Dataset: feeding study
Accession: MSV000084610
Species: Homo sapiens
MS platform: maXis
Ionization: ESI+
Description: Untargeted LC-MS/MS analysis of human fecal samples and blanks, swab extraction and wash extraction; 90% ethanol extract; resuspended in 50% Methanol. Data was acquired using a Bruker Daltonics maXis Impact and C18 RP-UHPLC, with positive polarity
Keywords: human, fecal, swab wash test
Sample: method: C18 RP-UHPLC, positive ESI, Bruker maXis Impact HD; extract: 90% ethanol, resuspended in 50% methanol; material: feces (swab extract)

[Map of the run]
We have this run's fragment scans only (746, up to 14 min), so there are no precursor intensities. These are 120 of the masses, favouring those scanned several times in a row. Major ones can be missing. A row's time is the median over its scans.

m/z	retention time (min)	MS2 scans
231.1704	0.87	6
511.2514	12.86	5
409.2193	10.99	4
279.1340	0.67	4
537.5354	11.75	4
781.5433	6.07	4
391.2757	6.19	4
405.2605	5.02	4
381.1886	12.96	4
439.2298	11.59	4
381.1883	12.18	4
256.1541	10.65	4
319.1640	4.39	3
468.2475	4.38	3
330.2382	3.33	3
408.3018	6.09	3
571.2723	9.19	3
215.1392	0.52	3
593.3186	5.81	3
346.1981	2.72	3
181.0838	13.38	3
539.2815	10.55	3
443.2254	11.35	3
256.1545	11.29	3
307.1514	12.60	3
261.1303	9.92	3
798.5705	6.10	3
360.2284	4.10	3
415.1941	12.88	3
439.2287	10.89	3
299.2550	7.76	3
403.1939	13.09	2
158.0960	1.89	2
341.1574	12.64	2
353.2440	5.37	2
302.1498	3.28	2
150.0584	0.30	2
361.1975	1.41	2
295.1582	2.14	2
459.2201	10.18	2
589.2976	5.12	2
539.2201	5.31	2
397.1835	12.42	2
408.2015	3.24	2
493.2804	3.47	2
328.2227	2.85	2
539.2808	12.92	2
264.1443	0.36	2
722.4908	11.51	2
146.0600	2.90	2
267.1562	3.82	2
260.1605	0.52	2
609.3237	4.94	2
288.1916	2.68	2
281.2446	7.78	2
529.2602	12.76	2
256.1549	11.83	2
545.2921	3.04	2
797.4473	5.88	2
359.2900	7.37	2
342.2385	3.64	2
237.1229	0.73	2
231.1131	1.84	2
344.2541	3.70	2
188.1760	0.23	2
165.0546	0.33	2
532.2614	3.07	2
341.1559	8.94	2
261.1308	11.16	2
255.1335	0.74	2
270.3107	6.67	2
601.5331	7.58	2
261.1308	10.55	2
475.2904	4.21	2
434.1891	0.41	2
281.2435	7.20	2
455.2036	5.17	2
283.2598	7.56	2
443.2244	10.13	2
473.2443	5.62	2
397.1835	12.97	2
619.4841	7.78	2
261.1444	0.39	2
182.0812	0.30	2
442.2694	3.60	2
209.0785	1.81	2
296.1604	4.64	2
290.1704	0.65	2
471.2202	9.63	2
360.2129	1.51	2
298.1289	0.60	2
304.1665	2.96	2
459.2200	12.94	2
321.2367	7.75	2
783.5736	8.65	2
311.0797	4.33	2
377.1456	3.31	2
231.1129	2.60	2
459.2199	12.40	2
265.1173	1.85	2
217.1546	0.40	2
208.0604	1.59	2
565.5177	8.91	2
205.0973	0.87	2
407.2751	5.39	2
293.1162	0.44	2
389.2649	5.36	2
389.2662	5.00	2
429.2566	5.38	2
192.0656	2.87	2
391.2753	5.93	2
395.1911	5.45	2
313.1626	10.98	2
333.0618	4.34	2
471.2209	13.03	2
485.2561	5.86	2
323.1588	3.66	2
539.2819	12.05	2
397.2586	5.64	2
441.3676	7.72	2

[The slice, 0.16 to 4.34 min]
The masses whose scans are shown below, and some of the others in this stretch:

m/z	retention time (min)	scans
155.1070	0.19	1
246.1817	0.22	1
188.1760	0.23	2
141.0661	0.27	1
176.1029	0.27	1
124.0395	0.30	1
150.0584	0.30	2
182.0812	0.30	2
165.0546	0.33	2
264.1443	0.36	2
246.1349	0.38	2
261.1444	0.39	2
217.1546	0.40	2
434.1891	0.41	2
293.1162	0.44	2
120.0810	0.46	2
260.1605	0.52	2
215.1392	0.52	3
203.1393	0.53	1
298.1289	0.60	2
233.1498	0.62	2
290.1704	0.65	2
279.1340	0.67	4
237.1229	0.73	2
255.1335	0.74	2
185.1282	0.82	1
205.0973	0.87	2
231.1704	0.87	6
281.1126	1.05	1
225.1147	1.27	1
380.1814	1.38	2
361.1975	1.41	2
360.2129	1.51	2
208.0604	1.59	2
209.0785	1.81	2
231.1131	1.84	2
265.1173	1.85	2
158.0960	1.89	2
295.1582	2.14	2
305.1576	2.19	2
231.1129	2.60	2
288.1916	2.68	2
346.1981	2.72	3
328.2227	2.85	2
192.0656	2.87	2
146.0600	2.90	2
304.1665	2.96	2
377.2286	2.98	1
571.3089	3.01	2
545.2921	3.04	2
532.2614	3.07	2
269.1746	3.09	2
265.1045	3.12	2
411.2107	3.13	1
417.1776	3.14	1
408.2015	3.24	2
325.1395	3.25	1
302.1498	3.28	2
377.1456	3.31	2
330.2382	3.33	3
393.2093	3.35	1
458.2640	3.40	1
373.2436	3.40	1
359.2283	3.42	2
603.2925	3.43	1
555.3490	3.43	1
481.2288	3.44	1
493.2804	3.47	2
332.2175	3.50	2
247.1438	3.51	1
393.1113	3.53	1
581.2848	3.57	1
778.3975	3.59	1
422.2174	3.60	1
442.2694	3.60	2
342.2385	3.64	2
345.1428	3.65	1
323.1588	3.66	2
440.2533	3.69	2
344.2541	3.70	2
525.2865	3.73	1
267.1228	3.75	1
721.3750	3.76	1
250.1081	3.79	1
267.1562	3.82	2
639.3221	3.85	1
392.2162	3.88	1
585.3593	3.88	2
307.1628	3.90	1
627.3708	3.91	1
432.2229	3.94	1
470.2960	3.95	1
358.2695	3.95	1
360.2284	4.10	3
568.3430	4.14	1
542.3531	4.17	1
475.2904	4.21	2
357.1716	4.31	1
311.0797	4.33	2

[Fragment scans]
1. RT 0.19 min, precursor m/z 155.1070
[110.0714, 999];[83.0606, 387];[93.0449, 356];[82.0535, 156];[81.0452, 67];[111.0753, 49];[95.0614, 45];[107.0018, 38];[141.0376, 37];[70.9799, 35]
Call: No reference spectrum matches. No confident formula. Fragments with one fitting formula: 83.0606 C4H7N2+, 81.0452 C4H5N2+.

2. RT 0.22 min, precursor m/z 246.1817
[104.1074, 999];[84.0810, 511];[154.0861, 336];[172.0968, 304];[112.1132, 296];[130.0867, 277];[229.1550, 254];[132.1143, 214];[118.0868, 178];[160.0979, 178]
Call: Best ion formula, uncertain: C11H24N3O3+. Confidence 0.52.
Ranked candidates for C11H23N3O3 [M+H]+: 0.34 N8-succinylspermidine, NCCCNCCCCNC(=O)CCC(=O)O; 0.66 not listed
Assigned peaks: 84.0810 = C5H10N+; 104.1074 = C5H14NO+; 118.0868 = C5H12NO2+; 130.0867 = C6H12NO2+; 154.0861 = C8H12NO2+; 160.0979 = C7H14NO3+ (C4H10N2 lost); 172.0968 = C8H14NO3+ (C3H10N2 lost); 229.1550 = C11H21N2O3+ (NH3 lost)

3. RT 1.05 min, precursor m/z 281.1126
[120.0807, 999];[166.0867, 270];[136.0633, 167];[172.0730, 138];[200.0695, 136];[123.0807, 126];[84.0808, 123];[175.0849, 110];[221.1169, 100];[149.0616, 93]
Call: Tentatively Asp-Phe, NC(CC(=O)O)C(=O)NC(Cc1ccccc1)C(=O)O or a related isomer (C13H16N2O5, [M+H]+). A better scan would help confirm this. Confidence 0.69.
Ranked candidates for C13H16N2O5 [M+H]+: 0.37 Asp-Phe, NC(CC(=O)O)C(=O)NC(Cc1ccccc1)C(=O)O; 0.05 H-phe-asp-oh, NC(Cc1ccccc1)C(=O)NC(CC(=O)O)C(=O)O; 0.58 not listed
Assigned peaks: 84.0808 = C5H10N+; 120.0807 = C8H10N+; 136.0633 = C7H8N2O+•; 166.0867 = C9H12NO2+; 200.0695 = C12H10NO2+

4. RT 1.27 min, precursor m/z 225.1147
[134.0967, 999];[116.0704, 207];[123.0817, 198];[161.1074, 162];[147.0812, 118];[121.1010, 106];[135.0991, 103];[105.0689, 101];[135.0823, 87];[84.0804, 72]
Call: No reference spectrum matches. Ranked ion formulas (unconfirmed): C12H18ClN2+, score 0.08. Fragments with one fitting formula: 134.0967 C9H12N+, 121.1010 C9H13+, 84.0804 C5H10N+.

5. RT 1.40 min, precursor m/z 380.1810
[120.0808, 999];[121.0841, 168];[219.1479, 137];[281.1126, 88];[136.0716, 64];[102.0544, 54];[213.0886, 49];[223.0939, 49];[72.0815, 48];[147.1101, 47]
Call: Tentatively Asp-Val-Phe, CC(C)C(NC(=O)C(N)CC(=O)O)C(=O)NC(Cc1ccccc1)C(=O)O or a related isomer (C18H25N3O6, [M+H]+). Confidence 0.52.
Assigned peaks: 72.0815 = C4H10N+; 102.0544 = C4H8NO2+; 120.0808 = C8H10N+; 136.0716 = C3H10N3O3+; 219.1479 = C13H19N2O+; 223.0939 = C7H15N2O6+; 281.1126 = C13H17N2O5+ (C5H9NO lost)

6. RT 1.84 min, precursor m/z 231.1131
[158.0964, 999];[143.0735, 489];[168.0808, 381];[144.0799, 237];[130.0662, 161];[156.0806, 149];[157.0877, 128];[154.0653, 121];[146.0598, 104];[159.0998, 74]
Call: Neutral formula C13H14N2O2 ([M+H]+); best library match Tetrahydroharman-3-carboxylic acid, SMILES CC1NC(C(=O)O)Cc2c1[nH]c1ccccc21.
Assigned peaks: 130.0662 = C9H8N+ indolylmethyl (quinolinium); 143.0735 = C10H9N+•; 146.0598 = C9H8NO+ (C4H7NO lost); 154.0653 = C11H8N+ (C2H7NO2 lost); 156.0806 = C11H10N+ (C2H5NO2 lost); 157.0877 = C11H11N+•; 158.0964 = C11H12N+ (C2H3NO2 lost); 168.0808 = C12H10N+ (CH5NO2 lost)

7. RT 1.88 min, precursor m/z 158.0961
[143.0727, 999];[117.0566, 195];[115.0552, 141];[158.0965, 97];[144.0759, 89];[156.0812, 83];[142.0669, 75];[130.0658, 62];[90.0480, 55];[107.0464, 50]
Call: Ion formula C11H12N+; adduct and structure open. May be an in-source fragment. Confidence 1.00.
Assigned peaks: 115.0552 = C9H7+ (C2H5N lost); 117.0566 = C8H7N+•; 130.0658 = C9H8N+ (C2H4 lost); 143.0727 = C10H9N+•; 158.0965 = C11H12N+ precursor

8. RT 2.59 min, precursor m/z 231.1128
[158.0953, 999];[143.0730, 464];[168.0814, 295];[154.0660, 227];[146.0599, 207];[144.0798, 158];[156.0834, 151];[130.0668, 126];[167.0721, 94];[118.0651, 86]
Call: [M+H]+, C13H14N2O2, CC1NC(C(=O)O)Cc2c1[nH]c1ccccc21, Tetrahydroharman-3-carboxylic acid [level 2].
Assigned peaks: 118.0651 = C8H8N+; 143.0730 = C10H9N+•; 144.0798 = C10H10N+ (C3H5NO2 lost); 146.0599 = C9H8NO+ (C4H7NO lost); 154.0660 = C11H8N+ (C2H7NO2 lost); 158.0953 = C11H12N+ (C2H3NO2 lost); 168.0814 = C12H10N+ (CH5NO2 lost)

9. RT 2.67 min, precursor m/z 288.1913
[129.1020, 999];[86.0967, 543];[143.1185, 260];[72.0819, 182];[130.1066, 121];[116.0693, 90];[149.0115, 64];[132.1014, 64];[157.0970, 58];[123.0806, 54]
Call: Ion C13H26N3O4+, likely [M+H]+ of C13H25N3O4; structure open. Confidence 0.96. Likely class: Carboxylic acids and derivatives.
Ranked candidates for C13H25N3O4 [M+H]+: 0.16 Gly-Val-Leu, CC(C)CC(NC(=O)C(NC(=O)CN)C(C)C)C(=O)O; 0.07 Gly-Val-Ile, CCC(C)C(NC(=O)C(NC(=O)CN)C(C)C)C(=O)O; 0.77 not listed
Assigned peaks: 72.0819 = C4H10N+; 86.0967 = C5H12N+; 116.0693 = C5H10NO2+; 129.1020 = C6H13N2O+; 132.1014 = C6H14NO2+; 143.1185 = C7H15N2O+; 157.0970 = C7H13N2O2+

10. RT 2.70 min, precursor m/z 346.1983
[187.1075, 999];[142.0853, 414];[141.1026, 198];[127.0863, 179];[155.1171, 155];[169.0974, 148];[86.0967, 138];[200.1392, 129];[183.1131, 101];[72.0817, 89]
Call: Ion C15H28N3O6+, likely [M+H]+ of C15H27N3O6; structure open. Confidence 0.95.
Assigned peaks: 72.0817 = C4H10N+; 86.0967 = C5H12N+; 127.0863 = C6H11N2O+; 141.1026 = C7H13N2O+; 142.0853 = C7H12NO2+; 155.1171 = C8H15N2O+; 169.0974 = C8H13N2O2+; 183.1131 = C9H15N2O2+; 187.1075 = C8H15N2O3+; 200.1392 = C9H18N3O2+

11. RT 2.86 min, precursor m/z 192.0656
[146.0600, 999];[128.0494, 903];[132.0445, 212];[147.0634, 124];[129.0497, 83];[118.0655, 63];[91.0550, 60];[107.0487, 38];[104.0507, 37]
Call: (2-oxo-2,3-dihydro-1H-indol-3-yl)acetic acid, C10H9NO3, [M+H]+, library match (level 2). SMILES C(C(=O)O)C1C(O)=Nc2ccccc21 Alternative with the same formula: 2-oxo-1,2,3,4-tetrahydroquinoline-4-carboxylic acid (O=C1CC(C(=O)O)c2ccccc2N1).
Assigned peaks: 91.0550 = C7H7+; 118.0655 = C8H8N+ (C2H2O3 lost); 128.0494 = C9H6N+ (CH2O2 + H2O lost); 132.0445 = C8H6NO+ (C2H4O2 lost); 146.0600 = C9H8NO+ (CH2O2 lost)

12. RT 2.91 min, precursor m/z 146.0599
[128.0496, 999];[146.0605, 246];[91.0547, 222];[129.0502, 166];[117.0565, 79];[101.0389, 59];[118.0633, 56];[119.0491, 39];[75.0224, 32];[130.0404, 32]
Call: Ion formula C9H8NO+; adduct and structure open. May be an in-source fragment. Confidence 1.00.
Assigned peaks: 91.0547 = C7H7+ (C2HNO lost); 101.0389 = C8H5+ (CH3NO lost); 128.0496 = C9H6N+ (H2O lost); 146.0605 = C9H8NO+ precursor

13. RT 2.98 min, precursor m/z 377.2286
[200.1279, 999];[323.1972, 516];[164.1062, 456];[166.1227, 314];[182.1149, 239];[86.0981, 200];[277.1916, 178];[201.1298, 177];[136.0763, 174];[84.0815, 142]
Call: Ion C17H33N2O7+, likely [M+H]+ of C17H32N2O7; structure open. A better scan would help confirm this. Confidence 0.88.
Assigned peaks: 84.0815 = C5H10N+; 136.0763 = C8H10NO+; 164.1062 = C10H14NO+; 166.1227 = C10H16NO+; 200.1279 = C10H18NO3+; 277.1916 = C16H25N2O2+; 323.1972 = C17H27N2O4+ (3 H2O lost)

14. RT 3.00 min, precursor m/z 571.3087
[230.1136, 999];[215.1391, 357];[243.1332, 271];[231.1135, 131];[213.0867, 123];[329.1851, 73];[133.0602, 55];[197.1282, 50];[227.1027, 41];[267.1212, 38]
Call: Ion C25H43N6O9+, likely [M+H]+ of C25H42N6O9; structure open. Confidence 0.96. Likely class: Polypeptides.
Ranked candidates for C25H42N6O9 [M+H]+: 0.49 CCC(C)C(NC(=O)C(N)CCC(=O)O)C(=O)NC(C(=O)N1CCCC1C(=O)NC(CC(N)=O)C(=O)O)C(C)C; 0.51 not listed
Assigned peaks: 133.0602 = C4H9N2O3+; 197.1282 = C10H17N2O2+; 215.1391 = C10H19N2O3+; 230.1136 = C9H16N3O4+; 231.1135 = C13H15N2O2+; 329.1851 = C19H25N2O3+

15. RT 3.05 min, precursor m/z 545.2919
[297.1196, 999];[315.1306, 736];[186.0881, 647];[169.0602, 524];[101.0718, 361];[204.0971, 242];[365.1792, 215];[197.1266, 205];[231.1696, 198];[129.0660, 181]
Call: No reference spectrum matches. No confident formula. Fragments with one fitting formula: 101.0718 C4H9N2O+.

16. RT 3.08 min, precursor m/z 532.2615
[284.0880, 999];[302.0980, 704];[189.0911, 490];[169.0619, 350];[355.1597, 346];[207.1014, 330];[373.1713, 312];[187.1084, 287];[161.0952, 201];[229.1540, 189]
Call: Ion C22H38N5O10+, likely [M+H]+ of C22H37N5O10; structure open. Confidence 0.94.
Assigned peaks: 161.0952 = C11H13O+; 169.0619 = C7H9N2O3+; 187.1084 = C8H15N2O3+; 189.0911 = C12H13O2+; 207.1014 = C12H15O3+; 229.1540 = C11H21N2O3+; 284.0880 = C11H14N3O6+; 302.0980 = C11H16N3O7+; 373.1713 = C15H25N4O7+

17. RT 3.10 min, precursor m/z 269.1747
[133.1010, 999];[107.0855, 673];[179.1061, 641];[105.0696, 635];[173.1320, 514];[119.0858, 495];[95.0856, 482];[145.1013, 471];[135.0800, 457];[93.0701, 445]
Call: Ion formula C15H25O4+; adduct and structure open. Confidence 1.00.
Assigned peaks: 93.0701 = C7H9+; 95.0856 = C7H11+; 105.0696 = C8H9+; 107.0855 = C8H11+; 119.0858 = C9H11+; 133.1010 = C10H13+; 135.0800 = C9H11O+; 145.1013 = C11H13+; 173.1320 = C13H17+; 179.1061 = C11H15O2+ (C4H10O2 lost)

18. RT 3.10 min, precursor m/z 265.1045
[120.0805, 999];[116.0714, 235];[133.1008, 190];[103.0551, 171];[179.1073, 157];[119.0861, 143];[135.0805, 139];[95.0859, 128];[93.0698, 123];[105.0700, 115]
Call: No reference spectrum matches. No confident formula. Fragments with one fitting formula: 133.1008 C10H13+, 120.0805 C8H10N+, 119.0861 C9H11+, 116.0714 C5H10NO2+, 105.0700 C8H9+, 103.0551 C8H7+, 95.0859 C7H11+, 93.0698 C7H9+.

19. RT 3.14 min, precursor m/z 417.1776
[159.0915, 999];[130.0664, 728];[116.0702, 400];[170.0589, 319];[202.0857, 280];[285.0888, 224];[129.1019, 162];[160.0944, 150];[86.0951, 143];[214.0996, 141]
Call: Best ion formula, uncertain: C20H25N4O6+. Confidence 0.59.
Ranked candidates for C20H24N4O6 [M+H]+: 0.34 NC(Cc1c[nH]c2ccccc12)C(=O)NC(CC(=O)O)C(=O)N1CCCC1C(=O)O; 0.07 NC(CC(=O)O)C(=O)NC(Cc1c[nH]c2ccccc12)C(=O)N1CCCC1C(=O)O; 0.59 not listed
Assigned peaks: 116.0702 = C5H10NO2+; 129.1019 = C6H13N2O+; 159.0915 = C10H11N2+; 202.0857 = C12H12NO2+; 214.0996 = C14H14O2+•

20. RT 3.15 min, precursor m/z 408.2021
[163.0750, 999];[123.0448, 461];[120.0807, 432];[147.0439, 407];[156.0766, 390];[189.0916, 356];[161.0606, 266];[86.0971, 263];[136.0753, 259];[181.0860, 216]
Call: Ion formula C21H30NO7+; adduct and structure open. Confidence 0.95.
Assigned peaks: 147.0439 = C9H7O2+; 161.0606 = C10H9O2+; 163.0750 = C10H11O2+; 181.0860 = C10H13O3+; 189.0916 = C12H13O2+

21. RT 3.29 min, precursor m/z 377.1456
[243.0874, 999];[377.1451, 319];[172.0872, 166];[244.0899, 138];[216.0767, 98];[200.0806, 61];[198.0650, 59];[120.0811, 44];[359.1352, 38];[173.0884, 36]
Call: Tentative: Riboflavin (C17H20N4O6, [M+H]+), Cc1cc2nc3c(=O)[nH]c(=O)nc-3n(CC(O)C(O)C(O)CO)c2cc1C, or a close isomer.
Assigned peaks: 172.0872 = C10H10N3+; 198.0650 = C11H8N3O+; 200.0806 = C11H10N3O+; 359.1352 = C17H19N4O5+ (H2O lost); 377.1451 = C17H21N4O6+ precursor

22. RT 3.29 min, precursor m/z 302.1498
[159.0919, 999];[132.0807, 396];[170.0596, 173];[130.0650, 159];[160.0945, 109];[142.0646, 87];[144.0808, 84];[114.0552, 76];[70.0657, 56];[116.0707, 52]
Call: Formula C16H19N3O3, ion [M+H]+. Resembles trp-pro (c1ccc2c(CC(N)C(=O)N3CCCC3C(=O)O)c[nH]c2c1) but not peak for peak; possibly an isomer.
Assigned peaks: 132.0807 = C9H10N+; 144.0808 = C10H10N+; 159.0919 = C10H11N2+; 170.0596 = C11H8NO+

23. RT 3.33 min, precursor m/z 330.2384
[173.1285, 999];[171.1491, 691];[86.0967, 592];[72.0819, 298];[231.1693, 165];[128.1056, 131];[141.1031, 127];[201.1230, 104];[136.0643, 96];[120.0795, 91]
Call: Ion C16H32N3O4+, likely [M+H]+ of C16H31N3O4; structure open. Confidence 0.95.
Assigned peaks: 72.0819 = C4H10N+; 86.0967 = C5H12N+; 120.0795 = C8H10N+; 141.1031 = C7H13N2O+; 171.1491 = C9H19N2O+; 173.1285 = C8H17N2O2+; 201.1230 = C9H17N2O3+; 231.1693 = C11H23N2O3+ (C5H9NO lost)

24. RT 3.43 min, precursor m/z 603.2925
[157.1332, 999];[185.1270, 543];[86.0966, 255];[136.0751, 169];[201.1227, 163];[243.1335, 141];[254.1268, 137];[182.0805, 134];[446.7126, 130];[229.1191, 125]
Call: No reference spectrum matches. No confident formula. Fragments with one fitting formula: 86.0966 C5H12N+.

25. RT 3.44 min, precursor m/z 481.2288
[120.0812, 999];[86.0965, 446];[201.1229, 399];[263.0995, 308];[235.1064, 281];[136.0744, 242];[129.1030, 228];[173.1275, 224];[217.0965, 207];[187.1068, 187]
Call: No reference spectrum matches. No confident formula. Fragments with one fitting formula: 129.1030 C6H13N2O+, 120.0812 C8H10N+, 86.0965 C5H12N+.

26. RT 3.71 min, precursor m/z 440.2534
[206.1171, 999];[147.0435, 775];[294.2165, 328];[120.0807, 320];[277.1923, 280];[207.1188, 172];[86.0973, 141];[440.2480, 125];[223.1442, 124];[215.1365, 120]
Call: Ion C25H34N3O4+, likely [M+H]+ of C25H33N3O4; structure open. Confidence 0.92.
Ranked candidates for C25H33N3O4 [M+H]+: 0.13 NCCCCN(CCCNC(=O)CCc1ccc(O)cc1)C(=O)C=Cc1ccc(O)cc1 (in silico); 0.09 O=C(C=Cc1ccc(O)cc1)NCCCCNCCCNC(=O)CCc1ccc(O)cc1 (in silico); 0.78 not listed
Assigned peaks: 86.0973 = C5H12N+; 120.0807 = C8H10N+; 147.0435 = C9H7O2+; 206.1171 = C12H16NO2+; 223.1442 = C12H19N2O2+; 277.1923 = C16H25N2O2+; 294.2165 = C16H28N3O2+

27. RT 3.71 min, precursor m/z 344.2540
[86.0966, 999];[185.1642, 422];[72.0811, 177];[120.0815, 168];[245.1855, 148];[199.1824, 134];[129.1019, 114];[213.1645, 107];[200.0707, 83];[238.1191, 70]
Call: Ion C17H34N3O4+, likely [M+H]+ of C17H33N3O4; structure open. Confidence 0.94.
Assigned peaks: 72.0811 = C4H10N+; 86.0966 = C5H12N+; 120.0815 = C8H10N+; 129.1019 = C6H13N2O+; 185.1642 = C10H21N2O+; 213.1645 = C16H21+; 245.1855 = C12H25N2O3+ (C5H9NO lost)

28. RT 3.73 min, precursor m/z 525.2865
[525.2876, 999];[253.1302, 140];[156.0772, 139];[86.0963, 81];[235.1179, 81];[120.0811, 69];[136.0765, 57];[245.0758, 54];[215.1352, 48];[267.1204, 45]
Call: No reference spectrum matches. No confident formula. Fragments with one fitting formula: 136.0765 C8H10NO+, 120.0811 C8H10N+, 86.0963 C5H12N+.

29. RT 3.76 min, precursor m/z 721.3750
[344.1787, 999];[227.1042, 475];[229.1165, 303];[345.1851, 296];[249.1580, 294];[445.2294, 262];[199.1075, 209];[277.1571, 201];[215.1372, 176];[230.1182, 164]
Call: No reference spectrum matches. No confident formula.

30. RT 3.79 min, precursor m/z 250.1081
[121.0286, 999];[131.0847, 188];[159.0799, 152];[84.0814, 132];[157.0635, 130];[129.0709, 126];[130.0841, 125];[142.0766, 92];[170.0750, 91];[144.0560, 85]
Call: Best ion formula, uncertain: C13H16NO4+. Confidence 0.54.
Assigned peaks: 84.0814 = C5H10N+; 121.0286 = C7H5O2+; 129.0709 = C10H9+; 131.0847 = C10H11+; 157.0635 = C11H9O+ (C2H7NO3 lost); 159.0799 = C11H11O+ (C2H5NO3 lost)

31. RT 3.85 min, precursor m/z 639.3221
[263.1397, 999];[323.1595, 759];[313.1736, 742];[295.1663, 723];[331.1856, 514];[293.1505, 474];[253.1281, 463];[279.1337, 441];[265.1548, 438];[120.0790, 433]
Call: Best ion formula, uncertain: C30H47N4O11+. Confidence 0.64.
Ranked candidates for C30H46N4O11 [M+H]+: 0.14 CC(C)CC(NC(=O)C(NCC(=O)C(O)C(O)C(O)CO)C(C)O)C(=O)NC(Cc1ccccc1)C(=O)N1CCCC1C(=O)O (in silico); 0.86 not listed
Assigned peaks: 263.1397 = C14H19N2O3+; 265.1548 = C14H21N2O3+; 279.1337 = C14H19N2O4+; 293.1505 = C15H21N2O4+; 295.1663 = C15H23N2O4+; 323.1595 = C16H23N2O5+; 331.1856 = C15H27N2O6+

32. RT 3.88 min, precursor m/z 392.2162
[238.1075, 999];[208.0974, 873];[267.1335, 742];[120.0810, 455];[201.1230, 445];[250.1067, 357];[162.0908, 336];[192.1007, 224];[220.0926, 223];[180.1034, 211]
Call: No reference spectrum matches. No confident formula. Fragments with one fitting formula: 120.0810 C8H10N+.

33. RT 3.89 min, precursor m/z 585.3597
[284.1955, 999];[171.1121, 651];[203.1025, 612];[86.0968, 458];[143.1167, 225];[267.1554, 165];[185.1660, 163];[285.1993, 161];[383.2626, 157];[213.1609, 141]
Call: Ion C27H49N6O8+, likely [M+H]+ of C27H48N6O8; structure open. Confidence 0.97.
Assigned peaks: 86.0968 = C5H12N+; 171.1121 = C8H15N2O2+; 185.1660 = C10H21N2O+; 213.1609 = C11H21N2O2+; 284.1955 = C14H26N3O3+

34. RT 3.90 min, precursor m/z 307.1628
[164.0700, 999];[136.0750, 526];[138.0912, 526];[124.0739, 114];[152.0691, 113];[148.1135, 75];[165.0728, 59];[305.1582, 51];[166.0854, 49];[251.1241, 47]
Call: Best ion formula, uncertain: C16H23N2O4+. A better scan would help confirm this. Confidence 0.63.
Assigned peaks: 136.0750 = C8H10NO+; 138.0912 = C8H12NO+; 164.0700 = C9H10NO2+; 166.0854 = C9H12NO2+

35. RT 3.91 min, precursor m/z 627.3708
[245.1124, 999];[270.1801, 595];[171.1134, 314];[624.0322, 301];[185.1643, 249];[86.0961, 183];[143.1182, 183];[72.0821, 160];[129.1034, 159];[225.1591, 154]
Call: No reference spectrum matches. No confident formula. Fragments with one fitting formula: 86.0961 C5H12N+.

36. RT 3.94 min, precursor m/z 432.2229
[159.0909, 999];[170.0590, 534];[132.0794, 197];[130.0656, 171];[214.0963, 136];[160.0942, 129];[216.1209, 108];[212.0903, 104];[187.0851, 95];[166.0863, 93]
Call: Best ion formula, uncertain: C21H30N5O5+. A better scan would help confirm this. Confidence 0.64.
Assigned peaks: 130.0656 = C9H8N+; 159.0909 = C10H11N2+; 166.0863 = C9H12NO2+; 170.0590 = C11H8NO+; 214.0963 = C12H12N3O+

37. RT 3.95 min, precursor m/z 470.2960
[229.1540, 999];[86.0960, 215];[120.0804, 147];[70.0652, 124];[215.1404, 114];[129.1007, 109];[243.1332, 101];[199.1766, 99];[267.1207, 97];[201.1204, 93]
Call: Best ion formula, uncertain: C22H40N5O6+. Confidence 0.52.
Ranked candidates for C22H39N5O6 [M+H]+: 0.08 Gln-Leu-Leu-Pro, CC(C)CC(NC(=O)C(N)CCC(N)=O)C(=O)NC(CC(C)C)C(=O)N1CCCC1C(=O)O; 0.07 CCC(C)C(NC(=O)C1CCCN1C(=O)C(CCC(N)=O)NC(=O)C(N)CC(C)C)C(=O)O; 0.85 not listed
Assigned peaks: 70.0652 = C4H8N+; 86.0960 = C5H12N+; 120.0804 = C8H10N+; 215.1404 = C10H19N2O3+; 229.1540 = C11H21N2O3+; 243.1332 = C11H19N2O4+

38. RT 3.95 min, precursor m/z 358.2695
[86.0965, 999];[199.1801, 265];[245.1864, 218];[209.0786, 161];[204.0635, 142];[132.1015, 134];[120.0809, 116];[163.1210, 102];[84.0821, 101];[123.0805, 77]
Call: Ion C18H36N3O4+, likely [M+H]+ of C18H35N3O4; structure open. Confidence 0.76.
Ranked candidates for C18H35N3O4 [M+H]+: 0.23 Leu-leu-leu, CC(C)CC(N)C(=O)NC(CC(C)C)C(=O)NC(CC(C)C)C(=O)O; 0.07 Ile-Ile-Ile, CCC(C)C(N)C(=O)NC(C(=O)NC(C(=O)O)C(C)CC)C(C)CC; 0.06 Leu-Ile-Leu, CCC(C)C(NC(=O)C(N)CC(C)C)C(=O)NC(CC(C)C)C(=O)O; 0.05 Leu-Leu-Ile, CCC(C)C(NC(=O)C(CC(C)C)NC(=O)C(N)CC(C)C)C(=O)O; 0.05 Leu-Ile-Ile, CCC(C)C(NC(=O)C(NC(=O)C(N)CC(C)C)C(C)CC)C(=O)O; 0.54 not listed
Assigned peaks: 86.0965 = C5H12N+; 120.0809 = C8H10N+; 132.1015 = C6H14NO2+; 199.1801 = C11H23N2O+; 245.1864 = C12H25N2O3+

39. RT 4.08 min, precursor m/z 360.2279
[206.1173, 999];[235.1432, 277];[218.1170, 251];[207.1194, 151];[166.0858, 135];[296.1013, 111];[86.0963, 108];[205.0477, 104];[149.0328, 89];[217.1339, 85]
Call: Best ion formula, uncertain: C20H30N3O3+. Confidence 0.73.
Assigned peaks: 86.0963 = C5H12N+; 166.0858 = C9H12NO2+; 205.0477 = C9H7N3O3+•; 206.1173 = C12H16NO2+; 217.1339 = C13H17N2O+; 218.1170 = C13H16NO2+; 235.1432 = C13H19N2O2+

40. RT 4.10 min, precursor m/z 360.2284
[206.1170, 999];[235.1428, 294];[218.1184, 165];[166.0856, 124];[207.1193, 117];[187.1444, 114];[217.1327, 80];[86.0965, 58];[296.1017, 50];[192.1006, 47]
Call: Best ion formula, uncertain: C20H30N3O3+. Confidence 0.73.
Assigned peaks: 86.0965 = C5H12N+; 166.0856 = C9H12NO2+; 187.1444 = C9H19N2O2+; 192.1006 = C11H14NO2+; 206.1170 = C12H16NO2+; 217.1327 = C13H17N2O+; 218.1184 = C13H16NO2+; 235.1428 = C13H19N2O2+

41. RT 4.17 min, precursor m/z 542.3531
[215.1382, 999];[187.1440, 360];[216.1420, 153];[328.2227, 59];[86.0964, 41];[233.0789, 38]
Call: Ion C26H48N5O7+, likely [M+H]+ of C26H47N5O7; structure open. Confidence 0.82.
Assigned peaks: 86.0964 = C5H12N+; 187.1440 = C9H19N2O2+; 215.1382 = C10H19N2O3+; 328.2227 = C16H30N3O4+

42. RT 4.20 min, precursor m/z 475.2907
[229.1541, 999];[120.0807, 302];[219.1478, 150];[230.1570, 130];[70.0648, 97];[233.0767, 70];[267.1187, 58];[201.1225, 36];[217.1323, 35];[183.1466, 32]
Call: Ion C25H39N4O5+, likely [M+H]+ of C25H38N4O5; structure open. Confidence 0.96.
Ranked candidates for C25H38N4O5 [M+H]+: 0.12 CCC(C)C(NC(=O)C1CCCN1C(=O)C(Cc1ccccc1)NC(=O)C(N)C(C)C)C(=O)O (in silico); 0.05 CC(C)CC(NC(=O)C1CCCN1C(=O)C(Cc1ccccc1)NC(=O)C(N)C(C)C)C(=O)O (in silico); 0.83 not listed
Assigned peaks: 70.0648 = C4H8N+; 120.0807 = C8H10N+; 219.1478 = C13H19N2O+; 229.1541 = C11H21N2O3+

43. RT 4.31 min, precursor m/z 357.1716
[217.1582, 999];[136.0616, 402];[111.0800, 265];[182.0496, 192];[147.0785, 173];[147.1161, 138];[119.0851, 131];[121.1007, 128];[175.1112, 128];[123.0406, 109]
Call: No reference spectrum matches. No confident formula. Fragments with one fitting formula: 147.1161 C11H15+, 121.1007 C9H13+, 119.0851 C9H11+.

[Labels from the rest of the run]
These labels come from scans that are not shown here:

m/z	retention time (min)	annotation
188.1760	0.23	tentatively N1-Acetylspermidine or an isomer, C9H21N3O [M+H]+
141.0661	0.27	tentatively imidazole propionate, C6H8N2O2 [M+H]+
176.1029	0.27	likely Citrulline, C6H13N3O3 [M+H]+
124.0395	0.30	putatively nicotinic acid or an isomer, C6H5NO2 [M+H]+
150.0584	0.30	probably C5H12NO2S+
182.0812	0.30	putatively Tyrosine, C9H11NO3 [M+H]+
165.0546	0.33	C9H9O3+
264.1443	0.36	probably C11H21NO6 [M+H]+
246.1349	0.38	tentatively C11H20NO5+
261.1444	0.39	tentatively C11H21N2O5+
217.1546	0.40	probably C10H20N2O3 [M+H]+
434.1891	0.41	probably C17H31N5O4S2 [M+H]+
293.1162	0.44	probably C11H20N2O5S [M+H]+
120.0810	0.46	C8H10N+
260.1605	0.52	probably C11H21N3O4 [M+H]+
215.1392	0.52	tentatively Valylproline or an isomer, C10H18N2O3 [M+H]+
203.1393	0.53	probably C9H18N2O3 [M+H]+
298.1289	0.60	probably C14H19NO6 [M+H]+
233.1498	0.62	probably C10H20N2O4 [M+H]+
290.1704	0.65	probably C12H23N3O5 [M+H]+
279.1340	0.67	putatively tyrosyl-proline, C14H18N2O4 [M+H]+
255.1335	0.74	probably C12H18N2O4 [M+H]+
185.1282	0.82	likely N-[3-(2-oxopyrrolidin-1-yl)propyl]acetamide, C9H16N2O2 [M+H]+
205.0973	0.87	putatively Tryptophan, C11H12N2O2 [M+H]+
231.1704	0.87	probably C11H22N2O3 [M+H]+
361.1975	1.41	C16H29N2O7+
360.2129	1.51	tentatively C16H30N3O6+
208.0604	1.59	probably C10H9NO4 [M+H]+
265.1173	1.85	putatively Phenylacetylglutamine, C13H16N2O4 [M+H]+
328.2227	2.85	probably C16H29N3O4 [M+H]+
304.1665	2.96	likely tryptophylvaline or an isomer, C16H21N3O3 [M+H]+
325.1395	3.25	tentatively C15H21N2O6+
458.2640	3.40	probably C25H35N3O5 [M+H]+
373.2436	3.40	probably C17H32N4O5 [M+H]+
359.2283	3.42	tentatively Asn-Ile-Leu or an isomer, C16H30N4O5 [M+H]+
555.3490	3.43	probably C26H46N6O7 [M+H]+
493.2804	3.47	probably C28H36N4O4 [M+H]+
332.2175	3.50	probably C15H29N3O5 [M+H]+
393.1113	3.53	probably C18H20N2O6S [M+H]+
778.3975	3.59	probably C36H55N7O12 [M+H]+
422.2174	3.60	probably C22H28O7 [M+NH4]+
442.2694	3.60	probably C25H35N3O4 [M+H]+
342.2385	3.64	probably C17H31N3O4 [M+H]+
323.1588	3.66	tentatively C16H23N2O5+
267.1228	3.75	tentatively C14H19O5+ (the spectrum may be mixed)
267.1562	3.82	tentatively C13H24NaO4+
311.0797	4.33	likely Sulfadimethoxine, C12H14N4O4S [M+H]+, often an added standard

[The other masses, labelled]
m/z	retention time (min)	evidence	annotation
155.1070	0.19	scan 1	unknown
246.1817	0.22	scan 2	tentatively C11H24N3O3+
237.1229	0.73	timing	probably [M+H-H2O]+ of the molecule that gives 255.1335 (C12H18N2O4)
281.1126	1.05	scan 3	tentatively Asp-Phe or an isomer, C13H16N2O5 [M+H]+
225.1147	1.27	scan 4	unknown
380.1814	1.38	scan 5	tentatively Asp-Val-Phe or an isomer, C18H25N3O6 [M+H]+
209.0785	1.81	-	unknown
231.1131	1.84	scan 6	putatively Tetrahydroharman-3-carboxylic acid, C13H14N2O2 [M+H]+
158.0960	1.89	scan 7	C11H12N+
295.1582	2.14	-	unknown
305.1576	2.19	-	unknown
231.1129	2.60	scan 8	putatively Tetrahydroharman-3-carboxylic acid, C13H14N2O2 [M+H]+
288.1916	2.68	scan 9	probably C13H25N3O4 [M+H]+
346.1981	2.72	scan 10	probably C15H27N3O6 [M+H]+
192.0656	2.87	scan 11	putatively (2-oxo-2,3-dihydro-1H-indol-3-yl)acetic acid or an isomer, C10H9NO3 [M+H]+
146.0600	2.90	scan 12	C9H8NO+
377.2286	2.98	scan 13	probably C17H32N2O7 [M+H]+
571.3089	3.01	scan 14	probably C25H42N6O9 [M+H]+
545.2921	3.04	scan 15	unknown
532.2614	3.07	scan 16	probably C22H37N5O10 [M+H]+
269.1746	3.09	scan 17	C15H25O4+
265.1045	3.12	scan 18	unknown
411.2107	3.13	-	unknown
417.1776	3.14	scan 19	tentatively C20H25N4O6+
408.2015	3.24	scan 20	C21H30NO7+
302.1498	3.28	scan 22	tentatively trp-pro or an isomer, C16H19N3O3 [M+H]+
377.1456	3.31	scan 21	tentatively Riboflavin or an isomer, C17H20N4O6 [M+H]+
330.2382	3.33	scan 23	probably C16H31N3O4 [M+H]+
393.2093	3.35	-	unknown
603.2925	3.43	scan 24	unknown
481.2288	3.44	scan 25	unknown
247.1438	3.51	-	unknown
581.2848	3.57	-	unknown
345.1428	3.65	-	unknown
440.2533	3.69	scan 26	probably C25H33N3O4 [M+H]+
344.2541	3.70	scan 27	probably C17H33N3O4 [M+H]+
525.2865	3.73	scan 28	unknown
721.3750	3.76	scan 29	unknown
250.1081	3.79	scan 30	tentatively C13H16NO4+
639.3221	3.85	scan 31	tentatively C30H47N4O11+
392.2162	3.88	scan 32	unknown
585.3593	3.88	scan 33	probably C27H48N6O8 [M+H]+
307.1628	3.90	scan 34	tentatively C16H23N2O4+
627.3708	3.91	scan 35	unknown
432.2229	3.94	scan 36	tentatively C21H30N5O5+
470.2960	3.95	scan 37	tentatively C22H40N5O6+
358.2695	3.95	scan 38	probably C18H35N3O4 [M+H]+
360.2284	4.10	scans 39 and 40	tentatively C20H30N3O3+
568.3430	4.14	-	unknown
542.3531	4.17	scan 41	probably C26H47N5O7 [M+H]+
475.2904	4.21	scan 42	probably C25H38N4O5 [M+H]+
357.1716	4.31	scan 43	unknown

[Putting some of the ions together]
- At 0.74 min, 2 masses probably come from one molecule, C12H18N2O4: 255.1335 [M+H]+ and 237.1229 [M+H-H2O]+.